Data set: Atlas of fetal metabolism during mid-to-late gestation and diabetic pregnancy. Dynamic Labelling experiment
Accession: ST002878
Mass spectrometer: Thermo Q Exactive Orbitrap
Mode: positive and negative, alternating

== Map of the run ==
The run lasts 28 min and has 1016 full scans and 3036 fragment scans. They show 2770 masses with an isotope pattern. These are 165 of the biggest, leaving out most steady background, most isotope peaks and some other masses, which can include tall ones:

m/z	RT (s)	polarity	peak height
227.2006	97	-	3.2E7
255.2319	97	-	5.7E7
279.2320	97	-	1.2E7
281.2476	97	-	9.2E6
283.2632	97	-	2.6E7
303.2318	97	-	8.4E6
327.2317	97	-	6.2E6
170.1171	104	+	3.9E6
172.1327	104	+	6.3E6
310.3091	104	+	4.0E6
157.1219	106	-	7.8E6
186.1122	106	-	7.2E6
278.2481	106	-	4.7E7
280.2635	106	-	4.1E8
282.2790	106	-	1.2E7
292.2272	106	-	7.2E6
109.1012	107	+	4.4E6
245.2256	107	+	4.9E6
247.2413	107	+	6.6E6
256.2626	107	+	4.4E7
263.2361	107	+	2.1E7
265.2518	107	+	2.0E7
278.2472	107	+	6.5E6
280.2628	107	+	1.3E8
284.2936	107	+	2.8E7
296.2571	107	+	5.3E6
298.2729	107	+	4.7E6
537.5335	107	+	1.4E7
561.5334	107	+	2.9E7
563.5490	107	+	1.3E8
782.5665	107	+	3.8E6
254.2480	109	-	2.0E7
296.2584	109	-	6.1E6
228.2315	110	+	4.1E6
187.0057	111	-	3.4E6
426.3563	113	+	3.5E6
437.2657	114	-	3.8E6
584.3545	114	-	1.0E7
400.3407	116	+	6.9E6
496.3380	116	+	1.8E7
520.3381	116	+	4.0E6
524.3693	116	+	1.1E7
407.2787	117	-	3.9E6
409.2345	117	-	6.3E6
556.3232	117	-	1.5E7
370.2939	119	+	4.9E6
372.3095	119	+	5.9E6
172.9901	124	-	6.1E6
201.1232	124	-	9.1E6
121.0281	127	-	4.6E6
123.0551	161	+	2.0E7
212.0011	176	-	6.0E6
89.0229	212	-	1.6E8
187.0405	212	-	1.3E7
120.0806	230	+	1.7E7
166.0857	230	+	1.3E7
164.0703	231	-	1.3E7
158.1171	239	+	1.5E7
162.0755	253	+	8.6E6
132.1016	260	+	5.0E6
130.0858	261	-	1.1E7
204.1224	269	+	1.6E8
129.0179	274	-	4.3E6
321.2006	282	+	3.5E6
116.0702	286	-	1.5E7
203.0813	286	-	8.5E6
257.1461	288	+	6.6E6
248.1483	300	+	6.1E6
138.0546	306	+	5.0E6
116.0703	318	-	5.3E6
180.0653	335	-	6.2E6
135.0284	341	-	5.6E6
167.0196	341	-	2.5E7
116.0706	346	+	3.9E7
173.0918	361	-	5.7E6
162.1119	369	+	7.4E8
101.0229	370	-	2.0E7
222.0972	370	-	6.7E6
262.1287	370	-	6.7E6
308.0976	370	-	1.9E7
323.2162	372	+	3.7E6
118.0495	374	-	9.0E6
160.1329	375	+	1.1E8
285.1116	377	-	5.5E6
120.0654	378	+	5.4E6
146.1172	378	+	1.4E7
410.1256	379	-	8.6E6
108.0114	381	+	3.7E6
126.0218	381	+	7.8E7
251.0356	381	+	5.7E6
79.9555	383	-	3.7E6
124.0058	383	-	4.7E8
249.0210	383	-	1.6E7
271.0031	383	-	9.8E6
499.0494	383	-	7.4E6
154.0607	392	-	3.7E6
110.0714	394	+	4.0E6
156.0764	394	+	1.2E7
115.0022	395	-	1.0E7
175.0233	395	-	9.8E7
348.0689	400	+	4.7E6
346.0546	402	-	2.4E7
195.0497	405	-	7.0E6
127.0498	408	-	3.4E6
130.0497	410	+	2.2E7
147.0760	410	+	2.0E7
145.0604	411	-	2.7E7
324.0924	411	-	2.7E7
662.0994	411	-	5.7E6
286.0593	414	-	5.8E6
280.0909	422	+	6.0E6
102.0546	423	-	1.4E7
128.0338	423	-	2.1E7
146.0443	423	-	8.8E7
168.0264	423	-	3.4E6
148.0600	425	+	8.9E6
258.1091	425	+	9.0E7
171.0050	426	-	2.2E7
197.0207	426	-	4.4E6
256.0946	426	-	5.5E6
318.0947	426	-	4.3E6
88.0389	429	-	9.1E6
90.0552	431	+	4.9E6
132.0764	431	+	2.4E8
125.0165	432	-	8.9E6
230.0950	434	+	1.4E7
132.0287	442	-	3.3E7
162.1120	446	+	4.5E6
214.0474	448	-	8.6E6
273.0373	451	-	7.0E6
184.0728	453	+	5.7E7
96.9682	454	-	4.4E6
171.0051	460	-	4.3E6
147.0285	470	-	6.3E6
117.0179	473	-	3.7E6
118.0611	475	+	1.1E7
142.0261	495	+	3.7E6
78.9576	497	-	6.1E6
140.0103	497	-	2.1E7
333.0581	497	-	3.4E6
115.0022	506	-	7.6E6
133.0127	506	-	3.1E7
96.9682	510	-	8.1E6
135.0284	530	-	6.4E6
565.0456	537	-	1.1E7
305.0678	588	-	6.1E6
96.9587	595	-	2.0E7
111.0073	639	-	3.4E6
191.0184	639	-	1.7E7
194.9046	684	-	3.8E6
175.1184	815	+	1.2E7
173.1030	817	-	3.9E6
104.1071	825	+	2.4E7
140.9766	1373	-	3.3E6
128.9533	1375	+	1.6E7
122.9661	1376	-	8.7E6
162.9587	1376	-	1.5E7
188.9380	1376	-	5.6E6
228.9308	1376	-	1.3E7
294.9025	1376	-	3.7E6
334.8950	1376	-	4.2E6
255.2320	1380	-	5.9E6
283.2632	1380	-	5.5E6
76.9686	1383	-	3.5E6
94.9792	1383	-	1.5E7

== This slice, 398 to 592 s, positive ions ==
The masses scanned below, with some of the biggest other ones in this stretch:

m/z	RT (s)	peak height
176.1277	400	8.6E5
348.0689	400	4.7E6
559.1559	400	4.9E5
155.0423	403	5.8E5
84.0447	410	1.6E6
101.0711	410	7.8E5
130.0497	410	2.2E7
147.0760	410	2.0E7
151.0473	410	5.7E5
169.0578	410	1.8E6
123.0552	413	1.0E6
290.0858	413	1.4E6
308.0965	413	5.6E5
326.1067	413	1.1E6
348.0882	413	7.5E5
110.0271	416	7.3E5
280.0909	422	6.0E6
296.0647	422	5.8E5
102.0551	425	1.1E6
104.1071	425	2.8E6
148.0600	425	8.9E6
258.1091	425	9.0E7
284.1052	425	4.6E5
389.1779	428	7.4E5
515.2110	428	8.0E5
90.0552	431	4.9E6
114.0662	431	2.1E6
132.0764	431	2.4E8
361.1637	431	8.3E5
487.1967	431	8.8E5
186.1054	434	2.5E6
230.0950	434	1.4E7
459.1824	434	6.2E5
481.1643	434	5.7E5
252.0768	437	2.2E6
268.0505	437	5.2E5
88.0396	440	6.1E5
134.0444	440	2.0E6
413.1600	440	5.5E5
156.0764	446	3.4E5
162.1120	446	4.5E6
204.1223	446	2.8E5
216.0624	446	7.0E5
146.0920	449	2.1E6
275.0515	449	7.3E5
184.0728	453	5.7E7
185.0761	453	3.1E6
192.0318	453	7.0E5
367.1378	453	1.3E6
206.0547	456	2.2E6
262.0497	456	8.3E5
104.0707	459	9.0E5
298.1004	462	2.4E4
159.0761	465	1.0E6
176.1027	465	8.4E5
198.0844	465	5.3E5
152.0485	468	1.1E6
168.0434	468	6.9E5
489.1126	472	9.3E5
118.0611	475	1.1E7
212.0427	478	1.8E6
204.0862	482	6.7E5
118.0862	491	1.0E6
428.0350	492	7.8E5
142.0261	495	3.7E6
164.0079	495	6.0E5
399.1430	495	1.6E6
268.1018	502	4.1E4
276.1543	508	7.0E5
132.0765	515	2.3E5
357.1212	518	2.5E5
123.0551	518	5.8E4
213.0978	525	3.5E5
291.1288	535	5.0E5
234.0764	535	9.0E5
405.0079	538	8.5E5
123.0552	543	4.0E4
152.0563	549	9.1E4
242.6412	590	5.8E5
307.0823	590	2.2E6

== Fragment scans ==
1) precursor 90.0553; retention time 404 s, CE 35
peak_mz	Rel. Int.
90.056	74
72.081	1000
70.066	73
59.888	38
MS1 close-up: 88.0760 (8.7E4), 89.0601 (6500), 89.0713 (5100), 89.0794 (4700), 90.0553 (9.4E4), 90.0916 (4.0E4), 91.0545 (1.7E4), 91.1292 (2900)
Ion formula C3H8NO2+; adduct and structure open. A better scan would help confirm this. Much of the strong signal is not assigned to this ion.

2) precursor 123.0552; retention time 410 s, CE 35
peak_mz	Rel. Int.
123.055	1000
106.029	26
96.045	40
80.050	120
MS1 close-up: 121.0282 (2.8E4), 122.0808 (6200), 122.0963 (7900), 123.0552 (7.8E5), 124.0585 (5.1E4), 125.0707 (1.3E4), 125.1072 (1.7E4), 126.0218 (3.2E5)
Tentatively Nicotinamide, NC(=O)c1cccnc1 (C6H6N2O, [M+H]+).
Peaks: 80.050 C5H6N+ (loss of HNCO); 96.045 C5H6NO+ (loss of HCN); 106.029 C6H4NO+ (loss of NH3); 123.055 precursor
Candidates for C6H6N2O [M+H]+, with the chance of each: Nicotinamide, NC(=O)c1cccnc1 (54%); something else (46%)

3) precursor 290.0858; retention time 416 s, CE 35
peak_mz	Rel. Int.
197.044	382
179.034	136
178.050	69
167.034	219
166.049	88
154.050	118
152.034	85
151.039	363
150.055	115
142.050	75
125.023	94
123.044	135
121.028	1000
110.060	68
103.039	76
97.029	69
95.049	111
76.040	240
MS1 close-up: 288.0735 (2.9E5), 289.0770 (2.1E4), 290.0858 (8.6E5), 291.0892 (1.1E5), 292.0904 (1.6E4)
Level 3: related to the [M+H-2H2O]+ ion of N-acetylneuraminate, CC(=O)NC1C(O)CC(O)(C(=O)O)OC1C(O)C(O)CO, with +O (+15.9949 Da). That gives C11H16NO8+. Likely change: an extra oxygen (hydroxylated or oxidized form). The link is tentative.
Peaks: 76.040 C2H6NO2+; 95.049 C6H7O+; 97.029 C5H5O2+; 103.039 C4H7O3+; 110.060 C6H8NO+; 121.028 C7H5O2+; 123.044 C7H7O2+; 125.023 C6H5O3+; 142.050 C6H8NO3+; 150.055 C8H8NO2+; 151.039 C8H7O3+; 152.034 C7H6NO3+; 154.050 C7H8NO3+; 166.049 C8H8NO3+; 167.034 C8H7O4+; 178.050 C9H8NO3+; 179.034 C9H7O4+; 197.044 C9H9O5+ (loss of C2H7NO3)

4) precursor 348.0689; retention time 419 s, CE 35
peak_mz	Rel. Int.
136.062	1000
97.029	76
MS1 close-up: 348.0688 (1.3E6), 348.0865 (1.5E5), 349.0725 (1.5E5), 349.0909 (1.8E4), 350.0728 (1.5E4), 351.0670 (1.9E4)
Tentatively adenosine 5'-monophosphate, Nc1ncnc2c1ncn2C1OC(COP(=O)(O)O)C(O)C1O or a related isomer (C10H14N5O7P, [M+H]+).
Peaks: 97.029 C5H5O2+; 136.062 C5H6N5+
Candidates for C10H14N5O7P [M+H]+, with the chance of each: adenosine 5'-monophosphate, Nc1ncnc2c1ncn2C1OC(COP(=O)(O)O)C(O)C1O (44%); 2'-Adenylic acid, Nc1ncnc2c1ncn2C1OC(CO)C(O)C1OP(=O)(O)O (11%); 7-(5-O-phosphono-ribofuranosyl)-7H-purin-2-amine, N=c1nc2ncn(C3OC(COP(=O)(O)O)C(O)C3O)c2c[nH]1 (4%); 3'-AMP, Nc1ncnc2c1ncn2C1OC(CO)C(OP(=O)(O)O)C1O (4%); something else (37%)

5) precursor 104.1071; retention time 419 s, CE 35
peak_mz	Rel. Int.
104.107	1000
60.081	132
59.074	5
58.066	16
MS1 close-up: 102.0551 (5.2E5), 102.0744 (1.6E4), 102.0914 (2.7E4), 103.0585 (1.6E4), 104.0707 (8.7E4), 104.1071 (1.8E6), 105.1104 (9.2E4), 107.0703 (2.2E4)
Ion formula C5H14NO+; adduct and structure open. Class: Organonitrogen compounds. May be an in-source fragment.
Peaks: 58.066 C3H8N+ (loss of C2H6O); 60.081 C3H10N+ (loss of C2H4O); 104.107 precursor

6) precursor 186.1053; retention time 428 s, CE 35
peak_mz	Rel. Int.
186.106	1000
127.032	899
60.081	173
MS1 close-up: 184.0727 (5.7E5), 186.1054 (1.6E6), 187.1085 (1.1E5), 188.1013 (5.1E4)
Ion formula C8H16N3S+; adduct and structure open.
Peaks: 60.081 C3H10N+; 127.032 C5H7N2S+ (loss of C3H9N); 186.106 precursor
Candidates for C8H16N3S [M]+, with the chance of each: C[N+](C)(C)CCc1c[nH]c(=S)[nH]1 (26%); something else (74%)

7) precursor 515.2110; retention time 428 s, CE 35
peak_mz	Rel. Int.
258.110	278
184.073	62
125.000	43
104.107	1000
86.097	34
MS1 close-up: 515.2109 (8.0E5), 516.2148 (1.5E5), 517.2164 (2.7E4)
Ion formula C16H41N2O12P2+; adduct and structure open.
Peaks: 104.107 C5H14NO+; 125.000 C2H6O4P+; 184.073 C5H15NO4P+; 258.110 C8H21NO6P+

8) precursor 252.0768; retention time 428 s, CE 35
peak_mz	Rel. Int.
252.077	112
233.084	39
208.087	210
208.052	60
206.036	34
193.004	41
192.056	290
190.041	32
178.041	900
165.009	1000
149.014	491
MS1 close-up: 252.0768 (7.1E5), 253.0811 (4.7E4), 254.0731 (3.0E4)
Tentatively Ergothioneine, C[N+](C)(C)C(Cc1cnc([S-])[nH]1)C(=O)O (C9H15N3O2S, [M+Na]+).
Peaks: 149.014 C5H6N2NaS+; 165.009 C5H6N2NaOS+ (loss of C4H9NO); 178.041 C6H9N3NaS+ (loss of C3H6O2); 192.056 C7H11N3NaS+ (loss of C2H4O2); 193.004 C6H6N2NaO2S+ (loss of C3H9N); 208.052 C7H11N3NaOS+ (loss of C2H4O); 208.087 C8H15N3NaS+ (loss of CO2); 252.077 precursor
Candidates for C9H15N3O2S [M+Na]+, with the chance of each: Ergothioneine, C[N+](C)(C)C(Cc1cnc([S-])[nH]1)C(=O)O (51%); something else (49%)

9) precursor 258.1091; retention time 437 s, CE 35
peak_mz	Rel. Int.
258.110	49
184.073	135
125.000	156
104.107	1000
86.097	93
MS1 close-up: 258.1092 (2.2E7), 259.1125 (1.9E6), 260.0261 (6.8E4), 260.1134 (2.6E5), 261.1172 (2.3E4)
[M+H]+ of Glycero-3-phosphocholine (C8H20NO6P); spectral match. C[N+](C)(C)CCOP(=O)([O-])OCC(O)CO.
Peaks: 86.097 C5H12N+; 104.107 C5H14NO+; 125.000 C2H6O4P+; 184.073 C5H15NO4P+ (loss of C3H6O2); 258.110 precursor

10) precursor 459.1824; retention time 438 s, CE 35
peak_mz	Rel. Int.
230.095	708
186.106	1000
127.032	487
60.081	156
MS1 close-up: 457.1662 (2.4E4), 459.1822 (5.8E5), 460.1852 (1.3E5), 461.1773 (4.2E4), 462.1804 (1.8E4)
Comes out with scan 8, and the two masses fit one molecule, C9H15N3O2S, as [M+Na]+ there and [2M+H]+ here. So this ion is probably C18H31N6O4S2+.
Peaks: 60.081 C3H10N+; 127.032 C5H7N2S+; 186.106 C8H16N3S+

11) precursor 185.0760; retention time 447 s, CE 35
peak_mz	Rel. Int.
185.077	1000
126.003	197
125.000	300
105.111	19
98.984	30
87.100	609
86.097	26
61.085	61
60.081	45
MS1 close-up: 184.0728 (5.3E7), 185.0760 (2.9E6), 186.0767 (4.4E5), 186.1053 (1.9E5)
Ion formula C5H15NO4P+; adduct and structure open. The selected precursor is its M+1 isotope peak.

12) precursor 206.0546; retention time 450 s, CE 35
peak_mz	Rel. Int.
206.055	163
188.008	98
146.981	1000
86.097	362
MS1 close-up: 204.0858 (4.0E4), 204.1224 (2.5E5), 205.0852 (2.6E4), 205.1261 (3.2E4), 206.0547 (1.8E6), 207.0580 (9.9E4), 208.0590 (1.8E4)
Likely Phosphocholine, C[N+](C)(C)CCOP(=O)([O-])O (C5H14NO4P, [M+Na]+).
Peaks: 86.097 C5H12N+; 146.981 C2H5NaO4P+ (loss of C3H9N); 206.055 precursor
Candidates for C5H14NO4P [M+Na]+, with the chance of each: Phosphocholine, C[N+](C)(C)CCOP(=O)([O-])O (74%); something else (26%)

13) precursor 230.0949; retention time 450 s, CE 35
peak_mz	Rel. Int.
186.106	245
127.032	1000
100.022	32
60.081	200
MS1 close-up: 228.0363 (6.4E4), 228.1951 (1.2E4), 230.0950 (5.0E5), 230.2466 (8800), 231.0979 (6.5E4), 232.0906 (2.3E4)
This mass peaks at the same time as that of scan 8, and together they fit one molecule, C9H15N3O2S, as [M+Na]+ there and [M+H]+ here. [M+H]+, C9H15N3O2S, S=c1[nH]cc(CC(C(=O)[O-])[N+](C)(C)C)[nH]1, Ergothioneine [level 2].
Peaks: 60.081 C3H10N+ protonated trimethylamine; 100.022 C4H6NS+; 127.032 C5H7N2S+; 186.106 C8H16N3S+ (loss of CO2)

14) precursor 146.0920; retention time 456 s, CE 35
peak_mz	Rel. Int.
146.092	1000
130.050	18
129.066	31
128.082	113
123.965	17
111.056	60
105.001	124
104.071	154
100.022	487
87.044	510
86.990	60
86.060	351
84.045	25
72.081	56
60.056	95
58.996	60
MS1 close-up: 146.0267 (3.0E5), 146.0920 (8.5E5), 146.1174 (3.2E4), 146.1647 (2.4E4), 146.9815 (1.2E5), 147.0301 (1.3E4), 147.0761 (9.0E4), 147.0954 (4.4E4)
Ion C5H12N3O2+, likely [M+H]+ of C5H11N3O2; structure open. Class: Carboxylic acids and derivatives.
Peaks: 72.081 C4H10N+ (loss of CH2N2O2); 84.045 C4H6NO+ (loss of CH6N2O); 86.060 C4H8NO+ (loss of CH4N2O); 87.044 C4H7O2+ (loss of CH5N3); 104.071 C4H10NO2+ (loss of CH2N2); 111.056 C5H7N2O+ (loss of H2O + NH3); 128.082 C5H10N3O+ (loss of H2O); 129.066 C5H9N2O2+ (loss of NH3); 146.092 precursor

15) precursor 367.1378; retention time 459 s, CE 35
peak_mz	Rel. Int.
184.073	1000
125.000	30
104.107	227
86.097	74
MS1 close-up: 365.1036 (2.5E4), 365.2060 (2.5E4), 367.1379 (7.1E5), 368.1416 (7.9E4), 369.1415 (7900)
Comes out with scan 12, and the two masses fit one molecule, C5H14NO4P, as [M+Na]+ there and [2M+H]+ here. That would make the ion C10H29N2O8P2+.
Peaks: 86.097 C5H12N+; 104.107 C5H14NO+; 184.073 C5H15NO4P+

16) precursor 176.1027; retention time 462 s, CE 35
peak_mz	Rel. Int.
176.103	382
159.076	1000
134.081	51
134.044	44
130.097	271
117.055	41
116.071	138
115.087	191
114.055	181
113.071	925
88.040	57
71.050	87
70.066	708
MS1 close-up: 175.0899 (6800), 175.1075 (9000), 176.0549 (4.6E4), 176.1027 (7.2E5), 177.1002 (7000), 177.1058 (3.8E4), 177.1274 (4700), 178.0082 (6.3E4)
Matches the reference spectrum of Citrulline. Formula C6H13N3O3, ion [M+H]+, structure NC(=O)NCCCC(N)C(=O)O.
Peaks: 70.066 C4H8N+; 113.071 C5H9N2O+ (loss of CH5NO2); 114.055 C5H8NO2+ (loss of CH6N2O); 115.087 C5H11N2O+ (loss of CH3NO2); 116.071 C5H10NO2+ (loss of CH4N2O); 130.097 C5H12N3O+ (loss of CH2O2); 159.076 C6H11N2O3+ (loss of NH3); 176.103 precursor

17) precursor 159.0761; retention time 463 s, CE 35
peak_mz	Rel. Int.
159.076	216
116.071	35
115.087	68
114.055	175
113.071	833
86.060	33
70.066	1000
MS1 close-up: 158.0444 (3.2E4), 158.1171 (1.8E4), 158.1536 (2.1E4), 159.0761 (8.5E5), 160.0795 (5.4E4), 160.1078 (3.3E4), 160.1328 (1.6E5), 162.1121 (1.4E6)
Elutes with scan 16, and together they fit one molecule, C6H13N3O3, as [M+H]+ there and [M+H-NH3]+ here. That would make the ion C6H11N2O3+.
Peaks: 70.066 C4H8N+ (loss of C2H3NO3); 113.071 C5H9N2O+ (loss of CH2O2); 114.055 C5H8NO2+ (loss of CH3NO); 115.087 C5H11N2O+ (loss of CO2); 159.076 precursor

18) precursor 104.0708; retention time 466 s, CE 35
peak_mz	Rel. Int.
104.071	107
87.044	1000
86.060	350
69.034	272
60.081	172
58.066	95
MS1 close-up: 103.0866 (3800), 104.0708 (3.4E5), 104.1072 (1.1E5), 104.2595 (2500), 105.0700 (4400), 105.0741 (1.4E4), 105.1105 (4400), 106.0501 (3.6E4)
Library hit: gamma-Aminobutyric acid; C4H9NO2; [M+H]+; NCCCC(=O)O. Alternative with the same formula: 3-aminoisobutanoic acid (CC(CN)C(=O)O).
Peaks: 60.081 C3H10N+ (loss of CO2); 69.034 C4H5O+ (loss of H2O + NH3); 86.060 C4H8NO+ (loss of H2O); 87.044 C4H7O2+ (loss of NH3); 104.071 precursor

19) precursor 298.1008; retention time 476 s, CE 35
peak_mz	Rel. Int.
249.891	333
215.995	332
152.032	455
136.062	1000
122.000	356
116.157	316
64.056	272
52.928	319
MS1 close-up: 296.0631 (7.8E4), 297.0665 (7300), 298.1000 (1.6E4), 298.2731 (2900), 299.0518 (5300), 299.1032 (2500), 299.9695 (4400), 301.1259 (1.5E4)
Ion formula C10H17N3NaO6+; adduct and structure open. A better scan would help confirm this.

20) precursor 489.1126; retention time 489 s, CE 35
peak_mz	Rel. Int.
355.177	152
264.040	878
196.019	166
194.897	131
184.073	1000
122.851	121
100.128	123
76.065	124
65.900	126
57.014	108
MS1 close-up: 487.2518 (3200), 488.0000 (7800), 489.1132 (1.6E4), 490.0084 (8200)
Ion formula C14H27N4O11P2+; adduct and structure open. Class: Pyrimidine nucleotides.
Peaks: 184.073 C5H15NO4P+

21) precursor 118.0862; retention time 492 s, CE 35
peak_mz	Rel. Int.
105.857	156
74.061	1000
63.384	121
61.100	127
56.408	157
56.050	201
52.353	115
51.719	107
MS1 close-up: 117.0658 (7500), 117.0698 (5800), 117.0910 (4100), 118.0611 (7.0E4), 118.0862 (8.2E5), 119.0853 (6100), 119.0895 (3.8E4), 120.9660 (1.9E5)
Ion formula C5H12NO2+; adduct and structure open.
Peaks: 56.050 C3H6N+ (loss of C2H6O2); 74.061 C3H8NO+ (loss of C2H4O)

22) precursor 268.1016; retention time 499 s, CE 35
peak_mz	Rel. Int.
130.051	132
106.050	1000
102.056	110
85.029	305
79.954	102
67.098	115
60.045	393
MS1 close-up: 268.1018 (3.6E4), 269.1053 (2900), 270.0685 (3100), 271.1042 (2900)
Ion C9H18NO8+, likely [M+H]+ of C9H17NO8; structure open.
Peaks: 60.045 C2H6NO+; 85.029 C4H5O2+; 102.056 C4H8NO2+; 106.050 C3H8NO3+; 130.051 C5H8NO3+
Candidates for C9H17NO8 [M+H]+, with the chance of each: O-(alpha-mannosyl)-serine, NC(COC1OC(CO)C(O)C(O)C1O)C(=O)O (14%); O=C(O)C(CO)NC1OC(CO)C(O)C(O)C1O (14%); something else (72%)

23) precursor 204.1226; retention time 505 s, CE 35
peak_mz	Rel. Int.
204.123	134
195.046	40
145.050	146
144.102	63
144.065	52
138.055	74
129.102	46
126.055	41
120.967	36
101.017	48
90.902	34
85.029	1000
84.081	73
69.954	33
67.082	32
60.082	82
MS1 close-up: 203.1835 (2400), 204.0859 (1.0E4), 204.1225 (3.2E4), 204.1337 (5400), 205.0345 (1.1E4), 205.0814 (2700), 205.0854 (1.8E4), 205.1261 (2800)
[M+H]+ of C9H17NO4. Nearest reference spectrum Acetylcarnitine, CC(=O)OC(CC(=O)[O-])C[N+](C)(C)C; the fit is partial, so an isomer is as likely.
Peaks: 60.082 C3H10N+; 84.081 C5H10N+; 85.029 C4H5O2+; 144.102 C7H14NO2+ (loss of C2H4O2); 145.050 C6H9O4+ (loss of C3H9N); 204.123 precursor

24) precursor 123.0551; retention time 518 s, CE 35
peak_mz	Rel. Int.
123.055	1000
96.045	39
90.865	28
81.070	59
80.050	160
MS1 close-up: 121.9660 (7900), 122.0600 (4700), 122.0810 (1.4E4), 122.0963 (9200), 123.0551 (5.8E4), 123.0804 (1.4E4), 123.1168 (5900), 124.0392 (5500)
Ion C6H7N2O+, likely [M+H]+ of C6H6N2O; structure open.
Peaks: 80.050 C5H6N+ (loss of HNCO); 96.045 C5H6NO+ (loss of HCN); 123.055 precursor

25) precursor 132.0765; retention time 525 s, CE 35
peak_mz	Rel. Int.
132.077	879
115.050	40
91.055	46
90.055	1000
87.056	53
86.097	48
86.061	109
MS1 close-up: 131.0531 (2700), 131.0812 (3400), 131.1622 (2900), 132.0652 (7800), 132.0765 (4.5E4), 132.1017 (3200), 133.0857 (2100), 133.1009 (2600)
Likely Creatine, CN(CC(=O)O)C(=N)N (C4H9N3O2, [M+H]+).
Peaks: 87.056 C3H7N2O+ (loss of CH3NO); 90.055 C3H8NO2+ (loss of CH2N2); 115.050 C4H7N2O2+ (loss of NH3); 132.077 precursor
Candidates for C4H9N3O2 [M+H]+, with the chance of each: Creatine, CN(CC(=O)O)C(=N)N (89%); something else (11%)

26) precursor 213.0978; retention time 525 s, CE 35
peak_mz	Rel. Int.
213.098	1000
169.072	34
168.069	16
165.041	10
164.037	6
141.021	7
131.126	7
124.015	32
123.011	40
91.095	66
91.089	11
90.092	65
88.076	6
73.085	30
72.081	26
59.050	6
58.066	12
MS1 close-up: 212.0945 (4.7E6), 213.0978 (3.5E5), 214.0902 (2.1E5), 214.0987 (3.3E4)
Ion formula C7H18NO4S+; adduct and structure open. The selected precursor is its M+1 isotope peak.

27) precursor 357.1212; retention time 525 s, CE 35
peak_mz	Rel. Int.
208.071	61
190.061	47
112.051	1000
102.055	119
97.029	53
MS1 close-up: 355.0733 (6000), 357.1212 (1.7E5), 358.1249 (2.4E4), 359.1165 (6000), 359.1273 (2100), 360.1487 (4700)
Tentatively C[S+](CCC(N)C(=O)O)CC1=CC(O)C(n2ccc(N)nc2=O)O1 (C14H21N4O5S, [M]+).
Peaks: 97.029 C5H5O2+; 102.055 C4H8NO2+; 112.051 C4H6N3O+; 190.061 C9H8N3O2+; 208.071 C9H10N3O3+
Candidates for C14H21N4O5S [M]+, with the chance of each: C[S+](CCC(N)C(=O)O)CC1=CC(O)C(n2ccc(N)nc2=O)O1 (70%); something else (30%)

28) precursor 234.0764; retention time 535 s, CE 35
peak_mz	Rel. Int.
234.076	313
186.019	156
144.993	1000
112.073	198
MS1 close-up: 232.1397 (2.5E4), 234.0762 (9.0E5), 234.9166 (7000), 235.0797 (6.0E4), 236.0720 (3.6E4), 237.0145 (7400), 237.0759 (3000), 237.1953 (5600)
Tentatively C[N+](C)(CCO)CCCS(=O)(=O)[O-] (C7H17NO4S, [M+Na]+).
Peaks: 112.073 C4H11NNaO+; 144.993 C3H6NaO3S+ (loss of C4H11NO); 234.076 precursor
Candidates for C7H17NO4S [M+Na]+, with the chance of each: C[N+](C)(CCO)CCCS(=O)(=O)[O-] (53%); something else (47%)

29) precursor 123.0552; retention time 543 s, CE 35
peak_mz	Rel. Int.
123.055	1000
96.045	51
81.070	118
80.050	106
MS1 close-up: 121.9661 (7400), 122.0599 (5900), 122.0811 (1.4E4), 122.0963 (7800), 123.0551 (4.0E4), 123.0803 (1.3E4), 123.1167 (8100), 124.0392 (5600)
Ion C6H7N2O+, likely [M+H]+ of C6H6N2O; structure open.
Peaks: 80.050 C5H6N+ (loss of HNCO); 96.045 C5H6NO+ (loss of HCN); 123.055 precursor
Candidates for C6H6N2O [M+H]+, with the chance of each: Nicotinamide, NC(=O)c1cccnc1 (44%); Isonicotinamide, NC(=O)c1ccncc1 (23%); 4H-pyrrolo[1,2-e][1,2,5]oxadiazine, C1=NOc2cccn2C1 (3%); something else (30%)

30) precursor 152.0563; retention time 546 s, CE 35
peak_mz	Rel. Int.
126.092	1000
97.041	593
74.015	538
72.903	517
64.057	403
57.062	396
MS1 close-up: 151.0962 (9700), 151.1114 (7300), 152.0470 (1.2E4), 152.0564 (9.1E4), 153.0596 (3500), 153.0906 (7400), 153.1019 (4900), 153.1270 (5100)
Ion formula C5H6N5O+; adduct and structure open. A better scan would help confirm this. Much of the strong signal is not assigned to this ion.

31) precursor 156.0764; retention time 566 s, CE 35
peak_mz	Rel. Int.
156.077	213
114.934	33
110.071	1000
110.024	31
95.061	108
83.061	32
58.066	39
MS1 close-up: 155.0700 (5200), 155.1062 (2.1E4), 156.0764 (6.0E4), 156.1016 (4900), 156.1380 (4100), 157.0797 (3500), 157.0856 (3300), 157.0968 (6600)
Likely histidine, NC(Cc1c[nH]cn1)C(=O)O (C6H9N3O2, [M+H]+).
Peaks: 95.061 C5H7N2+ (loss of CH3NO2); 110.071 C5H8N3+ histidine immonium; 156.077 precursor
Candidates for C6H9N3O2 [M+H]+, with the chance of each: histidine, NC(Cc1c[nH]cn1)C(=O)O (89%); something else (11%)

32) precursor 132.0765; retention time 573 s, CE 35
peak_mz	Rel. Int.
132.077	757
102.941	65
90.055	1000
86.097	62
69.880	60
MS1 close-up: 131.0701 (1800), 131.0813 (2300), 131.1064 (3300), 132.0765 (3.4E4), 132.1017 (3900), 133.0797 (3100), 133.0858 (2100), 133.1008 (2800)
Ion C4H10N3O2+, likely [M+H]+ of C4H9N3O2; structure open. Class: Carboxylic acids and derivatives.
Peaks: 90.055 C3H8NO2+ (loss of CH2N2); 132.077 precursor
Candidates for C4H9N3O2 [M+H]+, with the chance of each: Creatine, CN(CC(=O)O)C(=N)N (32%); 2-carbamimidamidopropanoic acid, CC(NC(=N)N)C(=O)O (7%); something else (61%)

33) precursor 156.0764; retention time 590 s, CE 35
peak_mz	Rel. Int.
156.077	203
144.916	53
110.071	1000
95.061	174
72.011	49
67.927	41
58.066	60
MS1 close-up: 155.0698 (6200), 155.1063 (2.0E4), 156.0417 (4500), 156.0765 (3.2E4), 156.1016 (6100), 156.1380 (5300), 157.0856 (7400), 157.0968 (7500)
[M+H]+ of C6H9N3O2; probably histidine, NC(Cc1c[nH]cn1)C(=O)O or a near isomer. Class: Carboxylic acids and derivatives.
Peaks: 58.066 C3H8N+ (loss of C3H2N2O2); 95.061 C5H7N2+ (loss of CH3NO2); 110.071 C5H8N3+ (loss of CH2O2); 156.077 precursor
Candidates for C6H9N3O2 [M+H]+, with the chance of each: histidine, NC(Cc1c[nH]cn1)C(=O)O (45%); something else (55%)

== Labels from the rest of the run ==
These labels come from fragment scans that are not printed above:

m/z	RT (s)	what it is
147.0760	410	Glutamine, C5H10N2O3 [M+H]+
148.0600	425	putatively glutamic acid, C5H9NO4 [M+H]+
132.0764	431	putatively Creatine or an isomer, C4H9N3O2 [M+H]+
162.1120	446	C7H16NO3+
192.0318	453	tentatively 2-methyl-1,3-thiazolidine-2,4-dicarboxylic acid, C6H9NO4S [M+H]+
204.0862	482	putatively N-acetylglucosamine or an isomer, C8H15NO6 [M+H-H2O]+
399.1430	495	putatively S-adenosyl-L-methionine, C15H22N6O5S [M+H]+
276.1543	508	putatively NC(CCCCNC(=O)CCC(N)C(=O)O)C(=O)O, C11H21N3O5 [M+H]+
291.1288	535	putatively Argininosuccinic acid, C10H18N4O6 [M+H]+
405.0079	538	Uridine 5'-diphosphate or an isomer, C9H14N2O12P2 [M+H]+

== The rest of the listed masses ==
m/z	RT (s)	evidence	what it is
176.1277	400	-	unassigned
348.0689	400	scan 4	tentatively adenosine 5'-monophosphate or an isomer, C10H14N5O7P [M+H]+
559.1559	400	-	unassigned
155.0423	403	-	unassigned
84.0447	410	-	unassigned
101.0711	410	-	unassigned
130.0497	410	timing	probably [M+H-NH3]+ of the molecule that gives 147.0760 (Glutamine)
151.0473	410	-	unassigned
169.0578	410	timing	probably [M+Na]+ of the molecule that gives 147.0760 (Glutamine)
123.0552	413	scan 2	tentatively Nicotinamide, C6H6N2O [M+H]+
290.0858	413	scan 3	C11H16NO8+
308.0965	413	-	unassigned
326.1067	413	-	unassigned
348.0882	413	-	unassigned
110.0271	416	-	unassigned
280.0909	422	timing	probably [M+Na]+ of the molecule that gives 258.1091 (putatively Glycero-3-phosphocholine)
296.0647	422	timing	probably [M+K]+ of the molecule that gives 258.1091 (putatively Glycero-3-phosphocholine)
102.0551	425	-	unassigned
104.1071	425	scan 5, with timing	C5H14NO+, probably an in-source fragment of the molecule that gives 258.1091 (putatively Glycero-3-phosphocholine)
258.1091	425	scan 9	putatively Glycero-3-phosphocholine, C8H20NO6P [M+H]+
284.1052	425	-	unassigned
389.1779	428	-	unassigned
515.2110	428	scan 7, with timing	probably [2M+H]+ of the molecule that gives 258.1091 (putatively Glycero-3-phosphocholine)
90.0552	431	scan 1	probably C3H8NO2+ (the spectrum may be mixed)
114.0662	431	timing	probably [M+H-H2O]+ of the molecule that gives 132.0764 (putatively Creatine or an isomer)
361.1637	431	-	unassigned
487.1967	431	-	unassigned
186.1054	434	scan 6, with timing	C8H16N3S+, probably an in-source fragment of the molecule that gives 230.0950 (putatively Ergothioneine)
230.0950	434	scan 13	putatively Ergothioneine, C9H15N3O2S [M+H]+
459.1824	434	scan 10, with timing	probably [2M+H]+ of the molecule that gives 230.0950 (putatively Ergothioneine)
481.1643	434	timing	probably [2M+Na]+ of the molecule that gives 230.0950 (putatively Ergothioneine)
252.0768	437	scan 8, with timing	probably [M+Na]+ of the molecule that gives 230.0950 (putatively Ergothioneine)
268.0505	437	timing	probably [M+K]+ of the molecule that gives 230.0950 (putatively Ergothioneine)
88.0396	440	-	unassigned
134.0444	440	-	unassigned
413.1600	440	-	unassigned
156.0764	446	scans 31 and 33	likely histidine, C6H9N3O2 [M+H]+
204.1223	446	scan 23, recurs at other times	tentatively Acetylcarnitine or an isomer, C9H17NO4 [M+H]+ (perhaps background, or a peak's tail)
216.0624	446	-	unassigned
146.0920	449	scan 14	probably C5H11N3O2 [M+H]+
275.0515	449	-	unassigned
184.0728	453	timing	probably [M+H]+ of the molecule that gives 206.0547 (likely Phosphocholine)
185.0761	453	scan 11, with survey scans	probably an isotope peak of 184.0728
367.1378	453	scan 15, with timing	probably [2M+H]+ of the molecule that gives 206.0547 (likely Phosphocholine)
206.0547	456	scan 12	likely Phosphocholine, C5H14NO4P [M+Na]+
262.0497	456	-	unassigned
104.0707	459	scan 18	putatively gamma-Aminobutyric acid or an isomer, C4H9NO2 [M+H]+
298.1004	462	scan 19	probably C10H17N3NaO6+
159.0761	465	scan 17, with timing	probably [M+H-NH3]+ of the molecule that gives 176.1027 (putatively Citrulline)
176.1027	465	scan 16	putatively Citrulline, C6H13N3O3 [M+H]+
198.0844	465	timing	probably [M+Na]+ of the molecule that gives 176.1027 (putatively Citrulline)
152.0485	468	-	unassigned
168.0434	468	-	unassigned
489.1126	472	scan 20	C14H27N4O11P2+
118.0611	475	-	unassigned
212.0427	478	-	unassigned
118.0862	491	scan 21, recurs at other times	C5H12NO2+ (perhaps background, or a peak's tail)
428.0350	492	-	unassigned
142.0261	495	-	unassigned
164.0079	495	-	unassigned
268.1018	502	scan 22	probably C9H17NO8 [M+H]+
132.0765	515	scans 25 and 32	likely Creatine, C4H9N3O2 [M+H]+
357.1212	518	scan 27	tentatively C[S+](CCC(N)C(=O)O)CC1=CC(O)C(n2ccc(N)nc2=O)O1, C14H21N4O5S [M]+
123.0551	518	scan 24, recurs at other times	probably C6H6N2O [M+H]+ (perhaps background, or a peak's tail)
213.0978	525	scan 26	perhaps an isotope peak of C7H18NO4S+
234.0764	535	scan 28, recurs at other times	tentatively C[N+](C)(CCO)CCCS(=O)(=O)[O-], C7H17NO4S [M+Na]+, usually a lab contaminant (perhaps background, or a peak's tail)
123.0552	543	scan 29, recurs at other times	probably C6H6N2O [M+H]+ (perhaps background, or a peak's tail)
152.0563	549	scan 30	probably C5H6N5O+ (the spectrum may be mixed)
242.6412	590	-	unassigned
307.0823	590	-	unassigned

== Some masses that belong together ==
- At 410 s, 3 masses probably come from one molecule, Glutamine (C5H10N2O3): 147.0760 [M+H]+, 169.0578 [M+Na]+ and 130.0497 [M+H-NH3]+.
- At 425 s, 5 masses probably come from one molecule, putatively Glycero-3-phosphocholine (C8H20NO6P): 258.1091 [M+H]+, 280.0909 [M+Na]+, 296.0647 [M+K]+, 515.2110 [2M+H]+ and 104.1071 fragment.
- At 431 s, 2 masses probably come from one molecule, putatively Creatine or an isomer (C4H9N3O2): 132.0764 [M+H]+ and 114.0662 [M+H-H2O]+.
- At 434 s, 6 masses probably come from one molecule, putatively Ergothioneine (C9H15N3O2S): 230.0950 [M+H]+, 252.0768 [M+Na]+, 268.0505 [M+K]+, 459.1824 [2M+H]+, 481.1643 [2M+Na]+ and 186.1054 fragment.
- At 456 s, 3 masses probably come from one molecule, likely Phosphocholine (C5H14NO4P): 206.0547 [M+Na]+, 184.0728 [M+H]+ and 367.1378 [2M+H]+.
- At 465 s, 3 masses probably come from one molecule, putatively Citrulline (C6H13N3O3): 176.1027 [M+H]+, 198.0844 [M+Na]+ and 159.0761 [M+H-NH3]+.